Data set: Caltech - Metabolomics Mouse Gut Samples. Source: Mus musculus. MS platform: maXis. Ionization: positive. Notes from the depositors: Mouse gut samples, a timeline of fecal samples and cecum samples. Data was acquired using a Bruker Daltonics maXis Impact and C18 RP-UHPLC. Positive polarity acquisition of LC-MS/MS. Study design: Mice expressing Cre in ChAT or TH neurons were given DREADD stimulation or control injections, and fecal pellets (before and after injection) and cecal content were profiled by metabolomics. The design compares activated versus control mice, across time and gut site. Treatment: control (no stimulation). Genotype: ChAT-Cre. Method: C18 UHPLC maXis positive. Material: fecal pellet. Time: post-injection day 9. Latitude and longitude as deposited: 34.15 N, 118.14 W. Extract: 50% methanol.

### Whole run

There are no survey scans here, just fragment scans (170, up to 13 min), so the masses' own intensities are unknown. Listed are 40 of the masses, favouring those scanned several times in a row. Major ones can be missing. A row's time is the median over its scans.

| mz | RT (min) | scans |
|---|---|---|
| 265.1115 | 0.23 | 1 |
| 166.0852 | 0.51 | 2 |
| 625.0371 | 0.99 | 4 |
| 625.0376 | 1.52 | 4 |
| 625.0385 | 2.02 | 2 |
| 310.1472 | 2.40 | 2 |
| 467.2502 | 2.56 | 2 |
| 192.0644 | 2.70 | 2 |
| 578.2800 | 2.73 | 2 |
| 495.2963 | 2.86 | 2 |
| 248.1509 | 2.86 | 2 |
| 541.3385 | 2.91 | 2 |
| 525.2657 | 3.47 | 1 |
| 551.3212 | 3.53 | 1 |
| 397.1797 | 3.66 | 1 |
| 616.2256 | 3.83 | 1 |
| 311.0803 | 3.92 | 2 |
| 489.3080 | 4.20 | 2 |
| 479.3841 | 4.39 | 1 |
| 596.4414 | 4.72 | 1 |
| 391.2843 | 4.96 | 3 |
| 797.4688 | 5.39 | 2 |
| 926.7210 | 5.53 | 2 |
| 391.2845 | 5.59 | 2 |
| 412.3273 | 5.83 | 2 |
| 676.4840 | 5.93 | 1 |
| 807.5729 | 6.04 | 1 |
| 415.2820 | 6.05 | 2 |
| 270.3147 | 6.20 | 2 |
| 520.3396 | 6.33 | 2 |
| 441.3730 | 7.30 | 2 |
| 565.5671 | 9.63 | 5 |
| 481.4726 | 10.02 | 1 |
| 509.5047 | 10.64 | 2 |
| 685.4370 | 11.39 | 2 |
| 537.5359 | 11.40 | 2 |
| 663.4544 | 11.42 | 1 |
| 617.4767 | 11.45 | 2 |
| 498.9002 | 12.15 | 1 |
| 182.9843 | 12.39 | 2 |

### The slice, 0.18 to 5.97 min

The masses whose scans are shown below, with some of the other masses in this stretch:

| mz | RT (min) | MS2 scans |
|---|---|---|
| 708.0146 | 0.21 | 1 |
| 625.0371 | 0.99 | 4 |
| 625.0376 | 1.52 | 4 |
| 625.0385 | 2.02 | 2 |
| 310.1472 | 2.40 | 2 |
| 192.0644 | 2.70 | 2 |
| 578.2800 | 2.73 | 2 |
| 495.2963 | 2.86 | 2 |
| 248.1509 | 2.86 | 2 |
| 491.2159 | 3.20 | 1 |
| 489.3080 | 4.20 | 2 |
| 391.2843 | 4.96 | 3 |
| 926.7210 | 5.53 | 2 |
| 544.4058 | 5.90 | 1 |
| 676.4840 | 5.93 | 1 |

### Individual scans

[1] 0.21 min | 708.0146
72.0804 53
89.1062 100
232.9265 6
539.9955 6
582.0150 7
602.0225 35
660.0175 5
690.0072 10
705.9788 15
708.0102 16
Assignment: By mass alone: 89.1062 C4H13N2+, 72.0804 C4H10N+. Formula: undetermined. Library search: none.

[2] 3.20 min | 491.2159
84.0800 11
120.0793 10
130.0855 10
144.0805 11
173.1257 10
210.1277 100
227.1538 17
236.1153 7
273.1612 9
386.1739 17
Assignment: By mass alone: 144.0805 C10H10N+, 130.0855 C6H12NO2+, 120.0793 C8H10N+, 84.0800 C5H10N+. Formula: undetermined. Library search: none.

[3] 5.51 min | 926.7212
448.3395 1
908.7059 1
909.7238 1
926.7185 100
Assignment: Best ion formula, uncertain: C60H96NO6+. Confidence 0.64.
Fragment ions:
m/z 926.7185 precursor
m/z 908.7059 C60H94NO5+ loss of H2O
m/z 448.3395 C27H46NO4+

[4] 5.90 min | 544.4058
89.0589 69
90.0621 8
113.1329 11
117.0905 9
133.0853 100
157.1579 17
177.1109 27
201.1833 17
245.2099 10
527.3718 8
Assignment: Tentatively CCCCCCCCOCCOCCOCCOCCOCCOCCOCCOCCOCCO (C26H54O10, [M+NH4]+). Confidence 0.64. Class: Organooxygen compounds.
Ranked candidates for C26H54O10 [M+NH4]+:
CCCCCCCCOCCOCCOCCOCCOCCOCCOCCOCCOCCO: 0.64
CCCCC(CC)COCCOCCOCCOCCOCCOCCOCCOCCOCCO: 0.04
other: 0.32
Fragment ions:
m/z 245.2099 C14H29O3+
m/z 201.1833 C12H25O2+
m/z 177.1109 C8H17O4+
m/z 157.1579 C10H21O+
m/z 133.0853 C6H13O3+
m/z 117.0905 C6H13O2+
m/z 89.0589 C4H9O2+

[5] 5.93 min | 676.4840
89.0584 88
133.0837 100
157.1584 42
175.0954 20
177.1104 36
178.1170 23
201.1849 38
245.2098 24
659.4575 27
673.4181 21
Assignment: Best ion formula, uncertain: C32H70NO13+. Confidence 0.72. Class: Organooxygen compounds.
Ranked candidates for C32H66O13 [M+NH4]+:
CCCCCCCCOCCOCCOCCOCCOCCOCCOCCOCCOCCOCCOCCOCCO: 0.14
other: 0.86
Fragment ions:
m/z 245.2098 C14H29O3+
m/z 177.1104 C8H17O4+
m/z 175.0954 C8H15O4+
m/z 157.1584 C10H21O+
m/z 89.0584 C4H9O2+

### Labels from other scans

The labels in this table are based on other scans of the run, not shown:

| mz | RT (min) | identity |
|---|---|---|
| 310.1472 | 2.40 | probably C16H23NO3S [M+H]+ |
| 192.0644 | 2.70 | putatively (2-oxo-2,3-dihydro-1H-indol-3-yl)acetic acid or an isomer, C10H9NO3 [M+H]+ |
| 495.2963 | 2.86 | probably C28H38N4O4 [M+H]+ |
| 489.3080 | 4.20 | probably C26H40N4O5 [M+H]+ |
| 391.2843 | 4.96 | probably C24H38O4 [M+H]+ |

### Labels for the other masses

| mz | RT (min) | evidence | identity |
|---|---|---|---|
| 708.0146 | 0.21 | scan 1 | not assigned |
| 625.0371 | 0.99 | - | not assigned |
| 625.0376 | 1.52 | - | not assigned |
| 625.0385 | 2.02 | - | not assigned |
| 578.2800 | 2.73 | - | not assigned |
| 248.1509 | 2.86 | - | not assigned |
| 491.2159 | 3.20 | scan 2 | not assigned |
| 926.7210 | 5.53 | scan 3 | tentatively C60H96NO6+ |
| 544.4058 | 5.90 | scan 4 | tentatively CCCCCCCCOCCOCCOCCOCCOCCOCCOCCOCCOCCO, C26H54O10 [M+NH4]+, usually a lab contaminant |
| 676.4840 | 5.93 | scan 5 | tentatively C32H70NO13+ |